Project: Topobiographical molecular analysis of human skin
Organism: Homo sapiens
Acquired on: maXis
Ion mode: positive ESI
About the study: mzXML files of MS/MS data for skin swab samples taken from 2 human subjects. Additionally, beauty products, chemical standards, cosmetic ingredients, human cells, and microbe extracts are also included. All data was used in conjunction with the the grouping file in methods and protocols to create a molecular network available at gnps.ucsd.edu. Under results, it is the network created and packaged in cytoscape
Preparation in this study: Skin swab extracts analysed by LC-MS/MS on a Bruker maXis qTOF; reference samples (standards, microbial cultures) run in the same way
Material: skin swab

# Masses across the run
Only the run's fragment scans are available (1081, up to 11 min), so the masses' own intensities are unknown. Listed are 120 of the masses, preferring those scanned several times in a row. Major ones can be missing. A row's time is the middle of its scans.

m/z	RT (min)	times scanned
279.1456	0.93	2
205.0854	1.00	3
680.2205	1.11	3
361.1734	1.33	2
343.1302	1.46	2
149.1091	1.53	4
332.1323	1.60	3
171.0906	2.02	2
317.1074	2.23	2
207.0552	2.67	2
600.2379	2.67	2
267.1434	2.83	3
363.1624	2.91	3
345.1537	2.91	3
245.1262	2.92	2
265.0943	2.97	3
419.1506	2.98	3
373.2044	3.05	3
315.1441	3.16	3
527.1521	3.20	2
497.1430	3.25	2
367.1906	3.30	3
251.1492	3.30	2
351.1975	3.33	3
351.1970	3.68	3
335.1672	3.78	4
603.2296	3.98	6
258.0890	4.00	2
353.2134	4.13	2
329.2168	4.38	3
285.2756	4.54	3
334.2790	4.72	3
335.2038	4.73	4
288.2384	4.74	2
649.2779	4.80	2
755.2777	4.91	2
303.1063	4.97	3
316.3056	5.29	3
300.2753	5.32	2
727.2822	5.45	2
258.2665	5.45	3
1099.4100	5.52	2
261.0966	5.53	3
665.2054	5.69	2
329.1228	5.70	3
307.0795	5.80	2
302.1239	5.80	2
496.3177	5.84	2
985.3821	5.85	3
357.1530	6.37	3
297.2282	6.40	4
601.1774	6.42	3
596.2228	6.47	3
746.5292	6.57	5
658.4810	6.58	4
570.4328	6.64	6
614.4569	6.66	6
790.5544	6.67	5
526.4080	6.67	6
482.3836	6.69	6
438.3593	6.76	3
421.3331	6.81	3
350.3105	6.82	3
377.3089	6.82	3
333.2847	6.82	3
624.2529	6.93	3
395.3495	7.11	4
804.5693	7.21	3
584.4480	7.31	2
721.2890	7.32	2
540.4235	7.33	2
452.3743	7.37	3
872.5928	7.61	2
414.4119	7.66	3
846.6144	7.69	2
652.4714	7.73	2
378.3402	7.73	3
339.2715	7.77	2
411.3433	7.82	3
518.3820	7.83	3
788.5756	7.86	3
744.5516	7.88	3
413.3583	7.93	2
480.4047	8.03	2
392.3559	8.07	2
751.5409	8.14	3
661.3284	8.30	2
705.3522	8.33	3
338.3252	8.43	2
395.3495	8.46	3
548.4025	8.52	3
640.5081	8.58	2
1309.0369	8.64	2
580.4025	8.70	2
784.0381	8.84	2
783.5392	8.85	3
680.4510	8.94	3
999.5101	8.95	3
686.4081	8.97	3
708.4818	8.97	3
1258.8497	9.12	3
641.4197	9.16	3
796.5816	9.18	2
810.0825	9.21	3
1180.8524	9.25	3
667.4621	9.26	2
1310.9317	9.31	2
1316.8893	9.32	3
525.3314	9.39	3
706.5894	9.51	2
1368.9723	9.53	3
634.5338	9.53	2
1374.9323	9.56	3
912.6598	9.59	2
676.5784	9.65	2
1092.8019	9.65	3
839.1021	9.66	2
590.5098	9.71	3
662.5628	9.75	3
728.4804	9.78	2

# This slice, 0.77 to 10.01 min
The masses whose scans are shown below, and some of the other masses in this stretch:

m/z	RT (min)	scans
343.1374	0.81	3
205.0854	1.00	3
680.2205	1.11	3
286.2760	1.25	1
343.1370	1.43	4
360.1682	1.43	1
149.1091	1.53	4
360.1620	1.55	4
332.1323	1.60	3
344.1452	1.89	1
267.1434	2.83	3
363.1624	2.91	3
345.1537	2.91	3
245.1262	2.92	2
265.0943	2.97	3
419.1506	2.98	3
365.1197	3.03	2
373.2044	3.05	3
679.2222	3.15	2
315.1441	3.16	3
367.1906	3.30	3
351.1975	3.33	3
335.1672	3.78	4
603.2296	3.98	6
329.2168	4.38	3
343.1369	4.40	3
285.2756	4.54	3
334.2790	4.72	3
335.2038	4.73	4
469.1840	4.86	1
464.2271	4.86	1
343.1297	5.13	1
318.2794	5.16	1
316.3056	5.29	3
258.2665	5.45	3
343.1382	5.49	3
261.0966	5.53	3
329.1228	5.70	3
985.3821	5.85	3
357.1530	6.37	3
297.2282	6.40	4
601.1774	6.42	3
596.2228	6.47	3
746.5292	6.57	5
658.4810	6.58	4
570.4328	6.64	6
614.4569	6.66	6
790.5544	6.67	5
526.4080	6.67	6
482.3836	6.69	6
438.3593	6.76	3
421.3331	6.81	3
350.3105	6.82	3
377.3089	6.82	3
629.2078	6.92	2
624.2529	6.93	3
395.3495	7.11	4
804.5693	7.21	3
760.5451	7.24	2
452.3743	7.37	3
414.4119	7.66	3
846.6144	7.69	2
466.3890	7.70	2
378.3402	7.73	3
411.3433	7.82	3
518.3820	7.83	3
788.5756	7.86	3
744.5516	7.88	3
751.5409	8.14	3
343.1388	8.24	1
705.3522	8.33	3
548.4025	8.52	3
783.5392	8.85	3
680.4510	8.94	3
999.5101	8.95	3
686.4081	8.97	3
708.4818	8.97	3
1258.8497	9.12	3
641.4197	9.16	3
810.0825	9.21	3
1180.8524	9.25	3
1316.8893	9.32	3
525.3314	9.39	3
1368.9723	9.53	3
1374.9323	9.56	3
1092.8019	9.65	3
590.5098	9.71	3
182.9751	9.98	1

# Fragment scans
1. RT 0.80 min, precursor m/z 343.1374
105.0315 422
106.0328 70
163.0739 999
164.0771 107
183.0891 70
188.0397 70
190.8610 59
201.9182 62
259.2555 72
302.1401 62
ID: Ion formula probably C16H23O8+. Another ion of the same compound would help confirm this.
Peak assignments: 105.0315 C7H5O+; 163.0739 C10H11O2+

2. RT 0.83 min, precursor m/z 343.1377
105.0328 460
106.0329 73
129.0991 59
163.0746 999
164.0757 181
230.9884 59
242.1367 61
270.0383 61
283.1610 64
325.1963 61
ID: Ion formula probably C16H23O8+. Another ion of the same compound would help confirm this.
Peak assignments: 105.0328 C7H5O+; 163.0746 C10H11O2+

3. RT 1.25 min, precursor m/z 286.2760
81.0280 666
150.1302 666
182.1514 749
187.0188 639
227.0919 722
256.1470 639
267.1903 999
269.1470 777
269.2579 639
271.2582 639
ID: Ion formula probably C17H36NO2+. A better scan would help confirm this.

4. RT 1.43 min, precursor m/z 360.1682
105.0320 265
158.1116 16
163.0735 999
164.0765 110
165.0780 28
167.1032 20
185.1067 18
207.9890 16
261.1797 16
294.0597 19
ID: Ion formula probably C16H26NO8+. A better scan would help confirm this.
Peak assignments: 105.0320 C7H5O+; 163.0735 C10H11O2+

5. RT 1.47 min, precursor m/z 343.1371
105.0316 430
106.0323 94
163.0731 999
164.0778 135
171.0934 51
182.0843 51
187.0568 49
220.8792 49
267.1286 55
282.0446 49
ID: Ion formula probably C16H23O8+. Another ion of the same compound would help confirm this.
Peak assignments: 105.0316 C7H5O+; 163.0731 C10H11O2+; 187.0568 C8H11O5+

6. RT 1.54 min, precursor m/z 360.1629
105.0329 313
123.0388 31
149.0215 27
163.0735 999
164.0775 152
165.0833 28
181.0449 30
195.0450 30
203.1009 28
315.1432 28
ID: Likely formula C16H22O8 ([M+NH4]+, ion C16H26NO8+). A better scan would help confirm this.
Peak assignments: 105.0329 C7H5O+; 163.0735 C10H11O2+

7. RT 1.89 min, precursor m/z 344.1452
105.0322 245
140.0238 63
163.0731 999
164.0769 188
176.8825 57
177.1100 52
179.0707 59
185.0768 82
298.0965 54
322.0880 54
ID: Ion formula probably C19H22NO5+. A better scan would help confirm this.
Peak assignments: 105.0322 C7H5O+; 163.0731 C10H11O2+; 179.0707 C10H11O3+

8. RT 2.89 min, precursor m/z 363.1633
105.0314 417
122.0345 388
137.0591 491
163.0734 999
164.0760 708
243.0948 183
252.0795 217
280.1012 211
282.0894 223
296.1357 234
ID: Ion formula probably C20H24FO5+. A better scan would help confirm this.
Peak assignments: 105.0314 C7H5O+; 163.0734 C10H11O2+

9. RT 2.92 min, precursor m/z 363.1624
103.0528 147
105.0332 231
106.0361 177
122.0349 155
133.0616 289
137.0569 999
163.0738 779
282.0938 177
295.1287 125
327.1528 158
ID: Ion formula probably C20H24FO5+. A better scan would help confirm this. Much of the strong signal is not assigned to this ion.

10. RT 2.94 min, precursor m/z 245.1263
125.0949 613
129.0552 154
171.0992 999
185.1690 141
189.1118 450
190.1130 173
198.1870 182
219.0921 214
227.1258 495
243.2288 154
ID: Ion formula probably C14H17N2O2+. A better scan would help confirm this.

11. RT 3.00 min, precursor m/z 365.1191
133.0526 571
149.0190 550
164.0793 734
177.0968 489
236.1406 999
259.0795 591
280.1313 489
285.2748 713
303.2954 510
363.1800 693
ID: Ion formula probably C16H22NaO8+. The call may need more than this one scan.

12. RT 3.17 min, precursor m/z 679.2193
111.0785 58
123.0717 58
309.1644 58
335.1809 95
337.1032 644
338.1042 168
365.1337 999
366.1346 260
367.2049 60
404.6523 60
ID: Ion formula probably C30H40NaO16+. Another ion of the same compound would help confirm this.

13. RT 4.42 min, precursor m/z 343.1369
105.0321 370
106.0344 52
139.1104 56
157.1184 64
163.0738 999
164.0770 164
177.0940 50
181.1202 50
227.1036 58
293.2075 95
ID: Ion formula probably C16H23O8+. Another ion of the same compound would help confirm this.
Peak assignments: 105.0321 C7H5O+; 139.1104 C9H15O+; 163.0738 C10H11O2+; 181.1202 C11H17O2+; 227.1036 C15H15O2+

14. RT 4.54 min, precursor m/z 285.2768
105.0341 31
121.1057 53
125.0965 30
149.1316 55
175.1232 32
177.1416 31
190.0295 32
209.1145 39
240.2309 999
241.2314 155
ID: Ion formula probably C18H37O2+. A better scan would help confirm this.

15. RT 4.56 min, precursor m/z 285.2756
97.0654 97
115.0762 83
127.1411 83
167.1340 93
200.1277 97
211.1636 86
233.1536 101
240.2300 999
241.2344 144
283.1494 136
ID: Ion formula probably C18H37O2+. A better scan would help confirm this.

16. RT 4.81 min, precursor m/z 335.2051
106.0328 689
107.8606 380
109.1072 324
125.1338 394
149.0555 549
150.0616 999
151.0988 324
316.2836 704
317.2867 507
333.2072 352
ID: Ion formula probably C16H31O7+. The call may need more than this one scan.

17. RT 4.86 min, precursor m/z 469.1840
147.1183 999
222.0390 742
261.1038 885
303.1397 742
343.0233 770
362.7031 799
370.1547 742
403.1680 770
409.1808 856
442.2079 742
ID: Ion formula probably C24H30NaO8+.

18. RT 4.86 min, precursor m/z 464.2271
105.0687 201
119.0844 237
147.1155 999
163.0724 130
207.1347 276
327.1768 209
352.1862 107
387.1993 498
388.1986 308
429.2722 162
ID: Ion formula probably C24H34NO8+. Another ion of the same compound would help confirm this.
Peak assignments: 105.0687 C8H9+; 119.0844 C9H11+; 147.1155 C11H15+; 207.1347 C13H19O2+; 327.1768 C17H27O6+; 387.1993 C19H31O8+; 388.1986 C18H30NO8+

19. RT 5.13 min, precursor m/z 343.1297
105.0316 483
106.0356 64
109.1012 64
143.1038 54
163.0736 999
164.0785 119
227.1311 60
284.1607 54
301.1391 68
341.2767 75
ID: Ion formula probably C13H24N2NaO5S+. The call may need more than this one scan.
Peak assignments: 109.1012 C8H13+

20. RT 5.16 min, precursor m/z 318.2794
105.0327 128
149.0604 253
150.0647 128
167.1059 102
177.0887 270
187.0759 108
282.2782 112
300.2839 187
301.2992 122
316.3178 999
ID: Ion formula probably C19H37NNaO+. Another ion of the same compound would help confirm this. Much of the strong signal is not assigned to this ion.

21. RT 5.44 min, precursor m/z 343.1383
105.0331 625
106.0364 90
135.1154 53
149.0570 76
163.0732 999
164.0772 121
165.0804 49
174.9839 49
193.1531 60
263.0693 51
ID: Ion formula probably C16H23O8+. Another ion of the same compound would help confirm this.
Peak assignments: 105.0331 C7H5O+; 135.1154 C10H15+; 149.0570 C9H9O2+; 163.0732 C10H11O2+

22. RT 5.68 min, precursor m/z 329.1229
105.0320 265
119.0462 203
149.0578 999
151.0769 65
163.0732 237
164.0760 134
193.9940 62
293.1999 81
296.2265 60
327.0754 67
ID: Ion formula probably C16H17N4O4+.
Peak assignments: 105.0320 C7H5O+; 119.0462 C3H7N2O3+; 149.0578 C9H9O2+

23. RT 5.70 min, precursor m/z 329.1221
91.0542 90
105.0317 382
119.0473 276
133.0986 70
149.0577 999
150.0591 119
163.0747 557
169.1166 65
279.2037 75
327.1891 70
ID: Likely formula C16H16N4O4 ([M+H]+, ion C16H17N4O4+). A better scan would help confirm this.
Peak assignments: 91.0542 C7H7+; 133.0986 C10H13+; 163.0747 C10H11O2+

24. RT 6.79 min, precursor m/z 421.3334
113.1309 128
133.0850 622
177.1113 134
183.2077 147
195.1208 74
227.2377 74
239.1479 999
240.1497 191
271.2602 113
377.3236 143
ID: Ion formula probably C26H45O4+. A better scan would help confirm this.

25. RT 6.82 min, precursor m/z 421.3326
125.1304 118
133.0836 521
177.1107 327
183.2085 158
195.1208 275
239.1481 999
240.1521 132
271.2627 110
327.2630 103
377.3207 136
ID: Ion formula probably C26H45O4+. A better scan would help confirm this. Much of the strong signal is not assigned to this ion.

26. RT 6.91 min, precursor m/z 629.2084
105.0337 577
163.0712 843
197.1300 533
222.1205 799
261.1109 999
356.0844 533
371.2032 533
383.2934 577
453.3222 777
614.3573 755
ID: Ion formula probably C26H38NaO16+. Another ion of the same compound would help confirm this.
Peak assignments: 105.0337 C7H5O+; 163.0712 C8H12NaO2+

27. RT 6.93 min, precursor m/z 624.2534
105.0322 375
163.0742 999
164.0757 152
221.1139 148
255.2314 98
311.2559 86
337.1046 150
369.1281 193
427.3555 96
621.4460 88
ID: Ion formula probably C26H42NO16+. A better scan would help confirm this.
Peak assignments: 105.0322 C7H5O+; 163.0742 C10H11O2+; 221.1139 C13H17O3+; 255.2314 C16H31O2+; 311.2559 C19H35O3+; 337.1046 C20H17O5+

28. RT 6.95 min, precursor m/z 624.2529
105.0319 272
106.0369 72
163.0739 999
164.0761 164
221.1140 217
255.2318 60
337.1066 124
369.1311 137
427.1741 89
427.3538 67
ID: Ion formula probably C26H42NO16+. A better scan would help confirm this.
Peak assignments: 105.0319 C7H5O+; 163.0739 C10H11O2+; 221.1140 C13H17O3+; 255.2318 C16H31O2+; 337.1066 C20H17O5+

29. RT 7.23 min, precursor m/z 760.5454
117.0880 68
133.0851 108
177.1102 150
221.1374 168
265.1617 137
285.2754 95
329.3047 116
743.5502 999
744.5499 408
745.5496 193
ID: Ion formula probably C37H78NO14+.

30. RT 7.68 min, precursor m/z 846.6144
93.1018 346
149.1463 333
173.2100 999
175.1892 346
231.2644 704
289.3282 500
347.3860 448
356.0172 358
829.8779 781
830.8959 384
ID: Ion formula probably C46H89NO10P+. A better scan would help confirm this.

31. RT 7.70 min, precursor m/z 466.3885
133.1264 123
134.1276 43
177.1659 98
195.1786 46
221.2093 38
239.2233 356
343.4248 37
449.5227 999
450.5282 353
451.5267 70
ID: Ion formula probably C28H52NO4+. Another ion of the same compound would help confirm this. Much of the strong signal is not assigned to this ion.

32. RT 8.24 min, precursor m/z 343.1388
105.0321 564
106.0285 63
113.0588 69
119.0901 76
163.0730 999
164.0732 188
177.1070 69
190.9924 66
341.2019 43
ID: Ion formula probably C16H23O8+.
Structure candidates for C16H22O8 [M+H]+, most likely first: 0.10 O=C(OCCCOC1OC(CO)C(O)C(O)C1O)c1ccccc1 (in silico); 0.90 none of these
Peak assignments: 105.0321 C7H5O+; 113.0588 C6H9O2+; 163.0730 C10H11O2+

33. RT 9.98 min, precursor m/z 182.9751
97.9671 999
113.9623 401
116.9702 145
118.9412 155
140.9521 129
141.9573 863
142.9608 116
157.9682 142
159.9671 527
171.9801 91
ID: Reads as inorganic or metal-containing ion.

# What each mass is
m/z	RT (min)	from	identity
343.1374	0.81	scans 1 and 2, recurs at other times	tentatively C16H23O8+ (perhaps background, or a peak's tail)
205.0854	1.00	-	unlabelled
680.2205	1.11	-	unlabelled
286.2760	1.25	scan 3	tentatively C17H36NO2+
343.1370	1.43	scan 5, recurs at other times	tentatively C16H23O8+ (perhaps background, or a peak's tail)
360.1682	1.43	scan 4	tentatively C16H26NO8+
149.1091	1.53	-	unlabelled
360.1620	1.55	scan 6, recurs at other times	probably C16H22O8 [M+NH4]+ (perhaps background, or a peak's tail)
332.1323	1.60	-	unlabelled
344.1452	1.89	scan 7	tentatively C19H22NO5+
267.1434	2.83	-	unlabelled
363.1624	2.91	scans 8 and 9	tentatively C20H24FO5+
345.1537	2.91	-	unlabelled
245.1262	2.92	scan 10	tentatively C14H17N2O2+
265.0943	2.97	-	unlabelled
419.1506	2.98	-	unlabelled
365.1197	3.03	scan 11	tentatively C16H22NaO8+
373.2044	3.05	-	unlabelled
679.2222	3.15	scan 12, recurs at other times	tentatively C30H40NaO16+ (perhaps background, or a peak's tail)
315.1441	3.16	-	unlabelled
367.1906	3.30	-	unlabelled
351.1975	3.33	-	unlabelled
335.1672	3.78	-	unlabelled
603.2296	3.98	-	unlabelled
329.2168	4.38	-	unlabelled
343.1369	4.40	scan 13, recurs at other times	tentatively C16H23O8+ (perhaps background, or a peak's tail)
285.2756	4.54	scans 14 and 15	tentatively C18H37O2+
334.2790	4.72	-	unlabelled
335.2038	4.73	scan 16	tentatively C16H31O7+
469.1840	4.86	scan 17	tentatively C24H30NaO8+
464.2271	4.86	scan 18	tentatively C24H34NO8+
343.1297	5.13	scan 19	tentatively C13H24N2NaO5S+
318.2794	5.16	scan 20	tentatively C19H37NNaO+ (the spectrum may be mixed)
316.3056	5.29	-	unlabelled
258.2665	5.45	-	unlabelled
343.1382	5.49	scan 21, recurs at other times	tentatively C16H23O8+ (perhaps background, or a peak's tail)
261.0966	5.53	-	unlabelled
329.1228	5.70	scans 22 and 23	probably C16H16N4O4 [M+H]+
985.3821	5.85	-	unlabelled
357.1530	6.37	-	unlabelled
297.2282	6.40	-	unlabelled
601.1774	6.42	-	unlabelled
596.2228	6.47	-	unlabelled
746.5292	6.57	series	probably an ethoxylated polymer, one of a series with steps of C2H4O
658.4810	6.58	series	probably an ethoxylated polymer, one of a series with steps of C2H4O
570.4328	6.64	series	probably an ethoxylated polymer, one of a series with steps of C2H4O
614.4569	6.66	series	probably an ethoxylated polymer, one of a series with steps of C2H4O
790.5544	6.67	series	probably an ethoxylated polymer, one of a series with steps of C2H4O
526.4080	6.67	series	probably an ethoxylated polymer, one of a series with steps of C2H4O
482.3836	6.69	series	probably an ethoxylated polymer, one of a series with steps of C2H4O
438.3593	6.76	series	probably an ethoxylated polymer, one of a series with steps of C2H4O
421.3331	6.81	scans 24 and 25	tentatively C26H45O4+, in a PEG-type series, so probably a contaminant
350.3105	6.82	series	probably an ethoxylated polymer, one of a series with steps of C2H4O
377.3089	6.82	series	probably an ethoxylated polymer, one of a series with steps of C2H4O
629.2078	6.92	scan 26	tentatively C26H38NaO16+
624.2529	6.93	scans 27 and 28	tentatively C26H42NO16+
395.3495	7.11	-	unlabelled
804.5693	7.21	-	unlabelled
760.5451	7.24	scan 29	tentatively C37H78NO14+
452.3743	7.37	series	probably an ethoxylated polymer, one of a series with steps of C2H4O
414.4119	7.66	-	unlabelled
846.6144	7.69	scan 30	tentatively C46H89NO10P+
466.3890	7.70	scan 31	tentatively C28H52NO4+ (the spectrum may be mixed), in a PEG-type series, so probably a contaminant
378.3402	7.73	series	probably an ethoxylated polymer, one of a series with steps of C2H4O
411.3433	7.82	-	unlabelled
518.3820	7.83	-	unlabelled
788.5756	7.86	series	probably an ethoxylated polymer, one of a series with steps of C2H4O
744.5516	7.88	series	probably an ethoxylated polymer, one of a series with steps of C2H4O
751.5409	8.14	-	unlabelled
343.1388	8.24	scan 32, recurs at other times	tentatively C16H23O8+ (perhaps background, or a peak's tail)
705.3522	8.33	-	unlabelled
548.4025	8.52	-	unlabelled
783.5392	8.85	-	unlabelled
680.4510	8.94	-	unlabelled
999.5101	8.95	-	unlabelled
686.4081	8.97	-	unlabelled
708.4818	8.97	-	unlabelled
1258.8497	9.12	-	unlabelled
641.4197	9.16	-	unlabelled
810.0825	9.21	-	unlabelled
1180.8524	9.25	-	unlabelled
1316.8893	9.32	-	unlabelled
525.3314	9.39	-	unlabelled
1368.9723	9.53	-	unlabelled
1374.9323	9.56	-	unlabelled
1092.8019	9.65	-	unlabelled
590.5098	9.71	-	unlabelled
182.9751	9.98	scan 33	probably an inorganic or metal-containing ion